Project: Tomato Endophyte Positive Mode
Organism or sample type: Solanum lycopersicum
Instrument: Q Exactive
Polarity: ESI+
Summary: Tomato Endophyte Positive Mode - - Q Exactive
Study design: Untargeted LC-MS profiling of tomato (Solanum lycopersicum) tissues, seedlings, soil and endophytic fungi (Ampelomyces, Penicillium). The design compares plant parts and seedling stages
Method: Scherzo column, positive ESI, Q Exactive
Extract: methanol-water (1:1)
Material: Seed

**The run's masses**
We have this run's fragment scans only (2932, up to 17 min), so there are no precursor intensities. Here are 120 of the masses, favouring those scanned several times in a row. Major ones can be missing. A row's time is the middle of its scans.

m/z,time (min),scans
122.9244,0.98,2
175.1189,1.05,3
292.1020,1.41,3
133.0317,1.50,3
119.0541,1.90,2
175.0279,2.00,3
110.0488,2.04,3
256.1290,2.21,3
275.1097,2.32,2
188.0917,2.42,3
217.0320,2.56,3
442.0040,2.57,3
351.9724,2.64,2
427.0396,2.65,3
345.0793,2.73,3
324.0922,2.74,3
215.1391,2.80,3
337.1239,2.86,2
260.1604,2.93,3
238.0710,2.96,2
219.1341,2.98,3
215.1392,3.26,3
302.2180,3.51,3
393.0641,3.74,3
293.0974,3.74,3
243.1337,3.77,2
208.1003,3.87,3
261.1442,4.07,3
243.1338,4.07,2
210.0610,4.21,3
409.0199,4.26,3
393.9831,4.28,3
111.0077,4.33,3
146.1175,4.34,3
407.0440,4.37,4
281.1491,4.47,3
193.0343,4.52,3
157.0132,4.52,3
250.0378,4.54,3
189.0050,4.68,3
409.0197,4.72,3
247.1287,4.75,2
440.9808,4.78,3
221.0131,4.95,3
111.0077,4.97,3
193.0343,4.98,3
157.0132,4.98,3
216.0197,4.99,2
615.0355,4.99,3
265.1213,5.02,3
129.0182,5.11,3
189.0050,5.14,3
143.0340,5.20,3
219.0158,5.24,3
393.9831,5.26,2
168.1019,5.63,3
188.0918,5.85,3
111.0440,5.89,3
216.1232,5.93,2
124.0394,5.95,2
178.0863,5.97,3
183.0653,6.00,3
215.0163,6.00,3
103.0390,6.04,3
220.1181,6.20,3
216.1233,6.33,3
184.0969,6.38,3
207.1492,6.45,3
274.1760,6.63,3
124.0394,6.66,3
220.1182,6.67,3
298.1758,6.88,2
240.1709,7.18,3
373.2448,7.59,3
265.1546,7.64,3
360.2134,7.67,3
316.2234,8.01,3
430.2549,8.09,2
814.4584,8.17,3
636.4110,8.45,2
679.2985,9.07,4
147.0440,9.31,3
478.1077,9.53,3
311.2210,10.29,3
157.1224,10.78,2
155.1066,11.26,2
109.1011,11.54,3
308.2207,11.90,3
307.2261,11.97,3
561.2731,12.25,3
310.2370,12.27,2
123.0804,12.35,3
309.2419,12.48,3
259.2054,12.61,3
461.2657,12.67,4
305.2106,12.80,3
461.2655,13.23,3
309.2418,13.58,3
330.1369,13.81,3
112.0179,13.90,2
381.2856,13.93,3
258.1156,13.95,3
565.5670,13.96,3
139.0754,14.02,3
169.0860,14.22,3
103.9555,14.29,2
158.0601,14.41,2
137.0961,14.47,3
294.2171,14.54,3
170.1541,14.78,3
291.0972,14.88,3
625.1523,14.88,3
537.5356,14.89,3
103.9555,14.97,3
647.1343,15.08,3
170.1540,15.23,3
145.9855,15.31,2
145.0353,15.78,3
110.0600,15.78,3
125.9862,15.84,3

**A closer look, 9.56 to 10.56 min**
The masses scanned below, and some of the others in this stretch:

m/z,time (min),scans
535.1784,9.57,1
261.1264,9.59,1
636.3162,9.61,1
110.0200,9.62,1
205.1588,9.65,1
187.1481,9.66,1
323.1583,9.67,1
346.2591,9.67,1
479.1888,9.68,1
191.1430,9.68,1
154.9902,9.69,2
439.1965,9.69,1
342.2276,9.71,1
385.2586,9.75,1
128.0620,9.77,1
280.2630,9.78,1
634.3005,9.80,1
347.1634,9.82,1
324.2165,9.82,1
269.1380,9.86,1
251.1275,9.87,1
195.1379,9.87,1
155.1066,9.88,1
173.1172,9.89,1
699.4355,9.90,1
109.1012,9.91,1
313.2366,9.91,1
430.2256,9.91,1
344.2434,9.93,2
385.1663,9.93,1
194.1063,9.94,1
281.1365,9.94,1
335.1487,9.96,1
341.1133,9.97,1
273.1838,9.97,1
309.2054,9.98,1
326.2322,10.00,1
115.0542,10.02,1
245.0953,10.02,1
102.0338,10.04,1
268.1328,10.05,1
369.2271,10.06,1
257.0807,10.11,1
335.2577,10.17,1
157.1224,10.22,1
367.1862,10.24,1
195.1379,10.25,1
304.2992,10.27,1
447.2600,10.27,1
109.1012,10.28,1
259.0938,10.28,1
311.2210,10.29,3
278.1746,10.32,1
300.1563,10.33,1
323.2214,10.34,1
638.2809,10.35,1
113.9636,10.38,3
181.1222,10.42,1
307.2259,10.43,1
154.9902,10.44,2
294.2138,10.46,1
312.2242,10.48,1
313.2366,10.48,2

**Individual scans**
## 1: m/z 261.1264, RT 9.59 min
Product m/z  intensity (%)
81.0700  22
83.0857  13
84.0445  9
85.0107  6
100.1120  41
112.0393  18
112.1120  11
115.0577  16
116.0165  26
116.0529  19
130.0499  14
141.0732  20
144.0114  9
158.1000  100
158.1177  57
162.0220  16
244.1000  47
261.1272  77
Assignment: [M+H]+ of C11H20N2O3S; a weak lead is 2-[(2-pentyl-1,3-thiazolidine-4-carbonyl)amino]acetic acid, CCCCCC1NC(C(=O)NCC(=O)O)CS1 or something close to it. Likely class: Carboxylic acids and derivatives.
Peak assignments: 81.0700 C6H9+; 83.0857 C6H11+; 84.0445 C4H6NO+; 85.0107 C4H5S+; 100.1120 C6H14N+; 112.0393 C5H6NO2+; 112.1120 C7H14N+; 115.0577 C6H11S+; 116.0165 C4H6NOS+; 116.0529 C5H10NS+; 130.0499 C5H8NO3+; 141.0732 C8H13S+; 144.0114 C5H6NO2S+; 158.1000 C8H16NS+; 158.1177 C8H16NO2+; 162.0220 C5H8NO3S+; 244.1000 C11H18NO3S+; 261.1272 C11H21N2O3S+ (precursor)

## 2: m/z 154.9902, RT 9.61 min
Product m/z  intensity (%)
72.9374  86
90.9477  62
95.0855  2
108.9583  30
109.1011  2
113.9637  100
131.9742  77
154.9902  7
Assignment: Likely inorganic or metal-containing ion.

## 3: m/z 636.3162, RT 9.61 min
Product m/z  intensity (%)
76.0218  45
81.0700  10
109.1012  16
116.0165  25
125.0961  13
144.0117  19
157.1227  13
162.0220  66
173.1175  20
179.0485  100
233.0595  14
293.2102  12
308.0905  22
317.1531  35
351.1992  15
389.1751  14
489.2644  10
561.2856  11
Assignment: C28H50N3O11S+; most likely C28H49N3O11S as [M+H]+. No structure assigned. Likely class: Carboxylic acids and derivatives.
Peak assignments: 76.0218 C2H6NS+; 81.0700 C6H9+; 109.1012 C8H13+; 116.0165 C4H6NOS+; 125.0961 C8H13O+; 144.0117 C5H6NO2S+; 157.1227 C9H17O2+; 162.0220 C5H8NO3S+; 173.1175 C9H17O3+; 351.1992 C20H31O3S+; 489.2644 C23H41N2O7S+; 561.2856 C26H45N2O9S+

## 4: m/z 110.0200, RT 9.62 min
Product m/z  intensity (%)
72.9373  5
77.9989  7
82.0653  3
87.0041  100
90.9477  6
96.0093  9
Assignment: Likely inorganic or metal-containing ion. A better scan would help confirm this.

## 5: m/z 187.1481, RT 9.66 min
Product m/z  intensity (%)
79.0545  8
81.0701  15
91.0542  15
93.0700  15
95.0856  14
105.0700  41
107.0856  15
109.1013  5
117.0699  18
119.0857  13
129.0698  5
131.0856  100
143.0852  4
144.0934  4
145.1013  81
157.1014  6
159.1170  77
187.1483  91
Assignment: Ion formula C14H19+; adduct and structure open.
Peak assignments: 79.0545 C6H7+; 81.0701 C6H9+; 91.0542 C7H7+; 93.0700 C7H9+; 95.0856 C7H11+; 105.0700 C8H9+; 107.0856 C8H11+; 109.1013 C8H13+; 117.0699 C9H9+; 119.0857 C9H11+; 129.0698 C10H9+; 131.0856 C10H11+; 143.0852 C11H11+; 145.1013 C11H13+; 157.1014 C12H13+; 159.1170 C12H15+; 187.1483 C14H19+ (precursor)

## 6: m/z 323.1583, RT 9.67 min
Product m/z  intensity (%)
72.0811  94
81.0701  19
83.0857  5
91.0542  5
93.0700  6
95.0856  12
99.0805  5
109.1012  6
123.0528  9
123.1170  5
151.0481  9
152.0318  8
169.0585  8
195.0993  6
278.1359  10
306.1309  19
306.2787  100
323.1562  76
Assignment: Ion formula probably C14H24N2NaO5+. Another ion of the same compound would help confirm this.
Peak assignments: 72.0811 C4H10N+; 81.0701 C6H9+; 83.0857 C6H11+; 91.0542 C7H7+; 93.0700 C7H9+; 95.0856 C7H11+; 99.0805 C6H11O+; 109.1012 C8H13+; 123.0528 C4H8N2NaO+; 123.1170 C9H15+; 151.0481 C5H8N2NaO2+; 152.0318 C5H7NNaO3+; 169.0585 C5H10N2NaO3+; 195.0993 C9H16NaO3+; 278.1359 C13H21NNaO4+; 306.1309 C14H21NNaO5+; 323.1562 C14H24N2NaO5+ (precursor)

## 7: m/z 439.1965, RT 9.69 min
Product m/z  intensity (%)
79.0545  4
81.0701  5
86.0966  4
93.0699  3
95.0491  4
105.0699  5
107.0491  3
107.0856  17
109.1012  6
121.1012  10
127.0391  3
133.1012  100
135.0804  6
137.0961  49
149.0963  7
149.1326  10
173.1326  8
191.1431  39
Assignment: Ion formula C22H31O9+; adduct and structure open.
Peak assignments: 81.0701 C6H9+; 105.0699 C8H9+; 107.0856 C8H11+; 109.1012 C8H13+; 121.1012 C9H13+; 133.1012 C10H13+; 135.0804 C9H11O+; 137.0961 C9H13O+; 149.0963 C10H13O+; 149.1326 C11H17+; 173.1326 C13H17+; 191.1431 C13H19O+

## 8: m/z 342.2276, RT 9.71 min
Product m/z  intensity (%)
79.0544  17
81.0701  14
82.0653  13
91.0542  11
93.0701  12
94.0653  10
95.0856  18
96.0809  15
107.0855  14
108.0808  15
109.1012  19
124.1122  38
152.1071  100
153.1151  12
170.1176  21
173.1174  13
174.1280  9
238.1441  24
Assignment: C18H32NO5+; most likely C18H31NO5 as [M+H]+. No structure assigned.
Peak assignments: 79.0544 C6H7+; 81.0701 C6H9+; 82.0653 C5H8N+; 91.0542 C7H7+; 93.0701 C7H9+; 94.0653 C6H8N+; 95.0856 C7H11+; 96.0809 C6H10N+; 107.0855 C8H11+; 108.0808 C7H10N+; 109.1012 C8H13+; 124.1122 C8H14N+; 152.1071 C9H14NO+; 170.1176 C9H16NO2+; 173.1174 C9H17O3+; 174.1280 C12H16N+; 238.1441 C13H20NO3+

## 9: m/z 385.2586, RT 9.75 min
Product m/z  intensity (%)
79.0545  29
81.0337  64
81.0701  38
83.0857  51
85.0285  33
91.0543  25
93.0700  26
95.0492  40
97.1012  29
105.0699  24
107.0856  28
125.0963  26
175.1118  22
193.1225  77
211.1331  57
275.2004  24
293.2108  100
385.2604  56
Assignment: Ion formula C21H37O6+; adduct and structure open.
Peak assignments: 79.0545 C6H7+; 81.0337 C5H5O+; 81.0701 C6H9+; 83.0857 C6H11+; 85.0285 C4H5O2+; 91.0543 C7H7+; 93.0700 C7H9+; 95.0492 C6H7O+; 97.1012 C7H13+; 105.0699 C8H9+; 107.0856 C8H11+; 125.0963 C8H13O+; 175.1118 C12H15O+; 193.1225 C12H17O2+; 211.1331 C12H19O3+; 275.2004 C18H27O2+; 293.2108 C18H29O3+; 385.2604 C21H37O6+ (precursor)

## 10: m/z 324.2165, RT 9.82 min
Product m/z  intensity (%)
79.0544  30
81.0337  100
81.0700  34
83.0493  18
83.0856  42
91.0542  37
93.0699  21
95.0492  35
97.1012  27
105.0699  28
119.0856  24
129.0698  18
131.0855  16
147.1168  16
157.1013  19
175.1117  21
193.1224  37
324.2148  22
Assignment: Ion formula C18H30NO4+; adduct and structure open.
Peak assignments: 79.0544 C6H7+; 81.0337 C5H5O+; 81.0700 C6H9+; 83.0493 C5H7O+; 83.0856 C6H11+; 91.0542 C7H7+; 93.0699 C7H9+; 95.0492 C6H7O+; 97.1012 C7H13+; 105.0699 C8H9+; 119.0856 C9H11+; 129.0698 C10H9+; 131.0855 C10H11+; 147.1168 C11H15+; 157.1013 C12H13+; 175.1117 C12H15O+; 193.1224 C12H17O2+; 324.2148 C18H30NO4+ (precursor)

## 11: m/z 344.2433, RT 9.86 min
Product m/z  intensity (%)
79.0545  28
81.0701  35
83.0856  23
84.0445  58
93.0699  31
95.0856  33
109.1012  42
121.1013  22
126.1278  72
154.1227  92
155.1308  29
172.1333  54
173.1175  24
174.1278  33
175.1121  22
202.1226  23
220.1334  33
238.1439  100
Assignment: Ion formula probably C18H34NO5+. Another ion of the same compound would help confirm this.
Peak assignments: 79.0545 C6H7+; 81.0701 C6H9+; 83.0856 C6H11+; 93.0699 C7H9+; 95.0856 C7H11+; 109.1012 C8H13+; 121.1013 C9H13+; 154.1227 C9H16NO+; 172.1333 C9H18NO2+; 173.1175 C9H17O3+; 174.1278 C12H16N+; 175.1121 C12H15O+

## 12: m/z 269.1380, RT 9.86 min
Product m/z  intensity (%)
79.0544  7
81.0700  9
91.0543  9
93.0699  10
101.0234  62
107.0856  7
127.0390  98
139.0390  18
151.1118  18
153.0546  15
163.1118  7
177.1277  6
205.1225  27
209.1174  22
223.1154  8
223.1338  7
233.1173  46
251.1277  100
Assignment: Ion formula C14H21O5+; adduct and structure open.
Peak assignments: 79.0544 C6H7+; 81.0700 C6H9+; 91.0543 C7H7+; 93.0699 C7H9+; 101.0234 C4H5O3+; 107.0856 C8H11+; 127.0390 C6H7O3+; 139.0390 C7H7O3+; 151.1118 C10H15O+; 153.0546 C8H9O3+; 163.1118 C11H15O+; 177.1277 C12H17O+; 205.1225 C13H17O2+; 209.1174 C12H17O3+; 223.1338 C13H19O3+; 233.1173 C14H17O3+; 251.1277 C14H19O4+

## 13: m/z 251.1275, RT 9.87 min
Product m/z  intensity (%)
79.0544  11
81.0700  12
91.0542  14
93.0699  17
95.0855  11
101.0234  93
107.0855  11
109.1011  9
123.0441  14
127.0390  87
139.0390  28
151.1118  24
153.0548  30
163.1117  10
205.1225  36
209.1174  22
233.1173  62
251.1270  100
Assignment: Ion formula C14H19O4+; adduct and structure open.
Peak assignments: 79.0544 C6H7+; 81.0700 C6H9+; 91.0542 C7H7+; 93.0699 C7H9+; 95.0855 C7H11+; 101.0234 C4H5O3+; 107.0855 C8H11+; 109.1011 C8H13+; 123.0441 C7H7O2+; 127.0390 C6H7O3+; 139.0390 C7H7O3+; 151.1118 C10H15O+; 153.0548 C8H9O3+; 163.1117 C11H15O+; 205.1225 C13H17O2+; 209.1174 C12H17O3+; 233.1173 C14H17O3+; 251.1270 C14H19O4+ (precursor)

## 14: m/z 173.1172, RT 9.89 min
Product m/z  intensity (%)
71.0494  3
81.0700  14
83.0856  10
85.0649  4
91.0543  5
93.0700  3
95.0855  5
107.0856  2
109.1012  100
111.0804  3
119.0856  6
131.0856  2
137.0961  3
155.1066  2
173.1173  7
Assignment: Ion formula C9H17O3+; adduct and structure open.
Peak assignments: 81.0700 C6H9+; 83.0856 C6H11+; 85.0649 C5H9O+; 91.0543 C7H7+; 95.0855 C7H11+; 109.1012 C8H13+; 119.0856 C9H11+; 173.1173 C9H17O3+ (precursor)

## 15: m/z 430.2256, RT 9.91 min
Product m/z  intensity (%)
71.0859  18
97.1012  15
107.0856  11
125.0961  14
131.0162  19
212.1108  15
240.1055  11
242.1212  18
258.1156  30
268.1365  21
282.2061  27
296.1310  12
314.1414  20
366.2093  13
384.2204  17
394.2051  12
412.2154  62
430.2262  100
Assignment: C21H36NO6S+; most likely C21H35NO6S as [M+H]+. No structure assigned.
Peak assignments: 71.0859 C5H11+; 97.1012 C7H13+; 107.0856 C8H11+; 125.0961 C8H13O+; 131.0162 C5H7O2S+; 212.1108 C11H18NOS+; 240.1055 C12H18NO2S+; 242.1212 C12H20NO2S+; 258.1156 C12H20NO3S+; 268.1365 C14H22NO2S+; 282.2061 C16H28NO3+; 296.1310 C15H22NO3S+; 314.1414 C15H24NO4S+; 366.2093 C20H32NO3S+; 384.2204 C20H34NO4S+; 394.2051 C21H32NO4S+; 412.2154 C21H34NO5S+; 430.2262 C21H36NO6S+ (precursor)

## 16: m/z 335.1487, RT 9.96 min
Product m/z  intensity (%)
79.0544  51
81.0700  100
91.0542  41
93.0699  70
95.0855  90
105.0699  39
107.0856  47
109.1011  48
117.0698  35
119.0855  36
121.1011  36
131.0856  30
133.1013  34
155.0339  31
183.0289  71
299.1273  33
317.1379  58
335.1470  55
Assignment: C18H23O6+; most likely C18H22O6 as [M+H]+. No structure assigned.
Peak assignments: 79.0544 C6H7+; 81.0700 C6H9+; 91.0542 C7H7+; 93.0699 C7H9+; 95.0855 C7H11+; 105.0699 C8H9+; 107.0856 C8H11+; 109.1011 C8H13+; 117.0698 C9H9+; 119.0855 C9H11+; 121.1011 C9H13+; 131.0856 C10H11+; 133.1013 C10H13+; 155.0339 C7H7O4+; 183.0289 C8H7O5+; 299.1273 C18H19O4+; 317.1379 C18H21O5+; 335.1470 C18H23O6+ (precursor)

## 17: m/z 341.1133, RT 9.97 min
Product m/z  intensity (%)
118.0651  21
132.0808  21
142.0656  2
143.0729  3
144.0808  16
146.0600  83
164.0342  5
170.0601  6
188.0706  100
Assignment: C18H17N2O5+; most likely C18H16N2O5 as [M+H]+. No structure assigned. Likely class: Carboxylic acids and derivatives.
Chance of each structure for C18H16N2O5 [M+H]+: O=C(O)c1ccc(O)c(NC(Cc2c[nH]c3ccccc23)C(=O)O)c1 0.21; not listed 0.79
Peak assignments: 118.0651 C8H8N+; 132.0808 C9H10N+; 144.0808 C10H10N+; 146.0600 C9H8NO+; 164.0342 C8H6NO3+; 170.0601 C11H8NO+; 188.0706 C11H10NO2+

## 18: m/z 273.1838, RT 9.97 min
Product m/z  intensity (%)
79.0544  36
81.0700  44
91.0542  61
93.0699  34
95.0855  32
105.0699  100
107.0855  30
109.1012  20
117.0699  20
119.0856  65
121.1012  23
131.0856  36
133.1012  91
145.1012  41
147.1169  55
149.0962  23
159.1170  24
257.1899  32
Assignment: Ion formula C18H25O2+; adduct and structure open.
Peak assignments: 79.0544 C6H7+; 81.0700 C6H9+; 91.0542 C7H7+; 93.0699 C7H9+; 95.0855 C7H11+; 105.0699 C8H9+; 107.0855 C8H11+; 109.1012 C8H13+; 117.0699 C9H9+; 119.0856 C9H11+; 121.1012 C9H13+; 131.0856 C10H11+; 133.1012 C10H13+; 145.1012 C11H13+; 147.1169 C11H15+; 149.0962 C10H13O+; 159.1170 C12H15+

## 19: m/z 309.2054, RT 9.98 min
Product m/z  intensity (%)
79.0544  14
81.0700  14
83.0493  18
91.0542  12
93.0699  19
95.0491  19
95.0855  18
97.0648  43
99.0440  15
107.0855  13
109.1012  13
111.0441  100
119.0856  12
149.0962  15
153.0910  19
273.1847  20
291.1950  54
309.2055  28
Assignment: Tentatively the lipid FA 18:4;O2 (C18H28O4, [M+H]+).
Peak assignments: 79.0544 C6H7+; 81.0700 C6H9+; 83.0493 C5H7O+; 91.0542 C7H7+; 93.0699 C7H9+; 95.0491 C6H7O+; 95.0855 C7H11+; 97.0648 C6H9O+; 99.0440 C5H7O2+; 107.0855 C8H11+; 109.1012 C8H13+; 111.0441 C6H7O2+; 119.0856 C9H11+; 149.0962 C10H13O+; 153.0910 C9H13O2+; 273.1847 C18H25O2+; 291.1950 C18H27O3+; 309.2055 C18H29O4+ (precursor)

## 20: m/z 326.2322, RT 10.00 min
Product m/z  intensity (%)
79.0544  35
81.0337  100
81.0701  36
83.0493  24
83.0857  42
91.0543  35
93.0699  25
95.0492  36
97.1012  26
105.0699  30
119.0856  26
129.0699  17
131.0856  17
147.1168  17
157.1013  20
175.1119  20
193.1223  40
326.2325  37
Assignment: Elutes with scan 19, and the two masses fit one molecule, C18H28O4, as [M+H]+ there and [M+NH4]+ here. The ion is then C18H32NO4+.
Peak assignments: 79.0544 C6H7+; 81.0337 C5H5O+; 81.0701 C6H9+; 83.0493 C5H7O+; 83.0857 C6H11+; 91.0543 C7H7+; 93.0699 C7H9+; 95.0492 C6H7O+; 97.1012 C7H13+; 105.0699 C8H9+; 119.0856 C9H11+; 129.0699 C10H9+; 131.0856 C10H11+; 147.1168 C11H15+; 157.1013 C12H13+; 175.1119 C12H15O+; 193.1223 C12H17O2+; 326.2325 C18H32NO4+ (precursor)

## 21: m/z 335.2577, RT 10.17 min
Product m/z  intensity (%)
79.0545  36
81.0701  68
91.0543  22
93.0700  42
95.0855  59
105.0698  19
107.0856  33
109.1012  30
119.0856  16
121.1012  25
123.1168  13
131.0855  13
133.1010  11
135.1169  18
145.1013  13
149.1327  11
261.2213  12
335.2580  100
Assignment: Tentatively the lipid MG 18:3 (C21H36O4, [M+H-H2O]+).
Peak assignments: 79.0545 C6H7+; 81.0701 C6H9+; 91.0543 C7H7+; 93.0700 C7H9+; 95.0855 C7H11+; 105.0698 C8H9+; 107.0856 C8H11+; 109.1012 C8H13+; 119.0856 C9H11+; 121.1012 C9H13+; 123.1168 C9H15+; 131.0855 C10H11+; 133.1010 C10H13+; 135.1169 C10H15+; 145.1013 C11H13+; 149.1327 C11H17+; 261.2213 C18H29O+; 335.2580 C21H35O3+ (precursor)

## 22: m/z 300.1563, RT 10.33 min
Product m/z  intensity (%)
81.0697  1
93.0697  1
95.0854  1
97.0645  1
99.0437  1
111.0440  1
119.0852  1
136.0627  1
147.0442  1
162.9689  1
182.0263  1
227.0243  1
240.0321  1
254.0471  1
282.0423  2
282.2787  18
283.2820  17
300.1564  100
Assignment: Ion formula C16H23NNaO3+; adduct and structure open. Another ion of the same compound would help confirm this.

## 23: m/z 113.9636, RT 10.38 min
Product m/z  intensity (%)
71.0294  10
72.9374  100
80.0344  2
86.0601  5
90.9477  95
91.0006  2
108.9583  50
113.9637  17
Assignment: Likely iron adduct ion: FeC2H4NO+.

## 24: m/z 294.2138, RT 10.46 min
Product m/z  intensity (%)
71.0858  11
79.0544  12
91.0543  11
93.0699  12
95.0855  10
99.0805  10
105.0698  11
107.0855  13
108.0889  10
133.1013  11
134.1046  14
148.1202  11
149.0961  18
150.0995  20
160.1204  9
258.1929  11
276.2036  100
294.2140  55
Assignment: Ion formula C18H29O3+; adduct and structure open. What was isolated is the M+1 isotope of that ion.

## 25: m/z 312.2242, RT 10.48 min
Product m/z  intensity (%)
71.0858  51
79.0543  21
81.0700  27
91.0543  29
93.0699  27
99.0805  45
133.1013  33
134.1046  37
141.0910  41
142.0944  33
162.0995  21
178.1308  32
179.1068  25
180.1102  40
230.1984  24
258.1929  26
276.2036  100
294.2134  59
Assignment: Ion formula C18H31O4+; adduct and structure open. What was isolated is the M+1 isotope of that ion.

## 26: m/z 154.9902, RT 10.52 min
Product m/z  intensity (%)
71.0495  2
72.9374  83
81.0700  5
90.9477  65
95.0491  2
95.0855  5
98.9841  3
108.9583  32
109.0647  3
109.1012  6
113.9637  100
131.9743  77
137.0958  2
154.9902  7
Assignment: Likely inorganic or metal-containing ion.

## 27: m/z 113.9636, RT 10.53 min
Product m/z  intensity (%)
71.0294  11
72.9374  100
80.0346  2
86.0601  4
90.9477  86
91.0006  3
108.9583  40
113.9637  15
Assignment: Likely iron adduct ion: FeC2H4NO+.

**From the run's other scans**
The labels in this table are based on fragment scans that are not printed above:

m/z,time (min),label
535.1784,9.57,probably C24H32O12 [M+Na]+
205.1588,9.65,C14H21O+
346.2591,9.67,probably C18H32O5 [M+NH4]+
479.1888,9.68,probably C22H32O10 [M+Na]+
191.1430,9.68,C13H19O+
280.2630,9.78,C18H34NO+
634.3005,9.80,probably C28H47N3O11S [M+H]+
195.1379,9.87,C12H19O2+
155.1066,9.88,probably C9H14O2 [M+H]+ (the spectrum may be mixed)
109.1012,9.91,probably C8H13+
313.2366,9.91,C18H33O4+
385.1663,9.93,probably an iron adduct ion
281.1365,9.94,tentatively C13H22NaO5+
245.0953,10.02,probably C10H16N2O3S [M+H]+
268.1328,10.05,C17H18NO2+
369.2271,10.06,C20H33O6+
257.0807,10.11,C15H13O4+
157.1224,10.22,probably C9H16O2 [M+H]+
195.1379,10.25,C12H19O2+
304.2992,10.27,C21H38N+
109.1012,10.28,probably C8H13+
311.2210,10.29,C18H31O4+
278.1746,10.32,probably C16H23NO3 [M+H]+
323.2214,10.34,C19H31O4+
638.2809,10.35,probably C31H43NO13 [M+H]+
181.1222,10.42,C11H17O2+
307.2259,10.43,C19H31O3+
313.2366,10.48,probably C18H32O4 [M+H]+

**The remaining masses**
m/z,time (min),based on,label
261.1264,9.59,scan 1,"tentatively 2-[(2-pentyl-1,3-thiazolidine-4-carbonyl)amino]acetic acid or an isomer, C11H20N2O3S [M+H]+"
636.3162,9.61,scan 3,probably C28H49N3O11S [M+H]+
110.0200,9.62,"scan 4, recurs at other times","probably an inorganic or metal-containing ion (perhaps background, or a peak's tail)"
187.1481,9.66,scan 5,C14H19+
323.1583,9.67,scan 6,tentatively C14H24N2NaO5+
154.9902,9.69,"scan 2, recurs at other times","probably an inorganic or metal-containing ion (perhaps background, or a peak's tail)"
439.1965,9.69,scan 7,C22H31O9+
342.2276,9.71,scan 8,probably C18H31NO5 [M+H]+
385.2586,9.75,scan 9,C21H37O6+
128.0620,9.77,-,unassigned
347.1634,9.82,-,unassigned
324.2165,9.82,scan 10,C18H30NO4+
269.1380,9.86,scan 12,C14H21O5+
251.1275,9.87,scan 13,C14H19O4+
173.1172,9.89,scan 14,C9H17O3+
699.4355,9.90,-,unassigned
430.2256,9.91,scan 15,probably C21H35NO6S [M+H]+
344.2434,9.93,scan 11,tentatively C18H34NO5+
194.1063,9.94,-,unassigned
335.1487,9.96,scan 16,probably C18H22O6 [M+H]+
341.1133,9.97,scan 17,probably C18H16N2O5 [M+H]+
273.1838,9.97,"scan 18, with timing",probably [M+H-2H2O]+ of the molecule that gives 309.2054 (tentatively FA 18:4;O2)
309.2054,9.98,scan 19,"tentatively FA 18:4;O2, C18H28O4 [M+H]+"
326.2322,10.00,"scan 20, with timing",probably [M+NH4]+ of the molecule that gives 309.2054 (tentatively FA 18:4;O2)
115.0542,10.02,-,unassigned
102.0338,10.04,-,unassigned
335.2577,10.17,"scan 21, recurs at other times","tentatively MG 18:3, C21H36O4 [M+H-H2O]+ (perhaps background, or a peak's tail)"
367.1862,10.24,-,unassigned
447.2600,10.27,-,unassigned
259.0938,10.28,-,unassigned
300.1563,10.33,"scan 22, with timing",probably [M+Na]+ of the molecule that gives 278.1746 (C16H23NO3)
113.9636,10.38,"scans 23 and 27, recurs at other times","probably an iron adduct ion (perhaps background, or a peak's tail)"
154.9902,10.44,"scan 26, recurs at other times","probably an inorganic or metal-containing ion (perhaps background, or a peak's tail)"
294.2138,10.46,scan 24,perhaps an isotope peak of C18H29O3+
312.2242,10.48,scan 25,perhaps an isotope peak of C18H31O4+

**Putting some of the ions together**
- At 9.98 min, 3 masses probably come from one molecule, tentatively FA 18:4;O2 (C18H28O4): 309.2054 [M+H]+, 326.2322 [M+NH4]+ and 273.1838 [M+H-2H2O]+.
- At 10.32 min, 2 masses probably come from one molecule, C16H23NO3: 278.1746 [M+H]+ and 300.1563 [M+Na]+.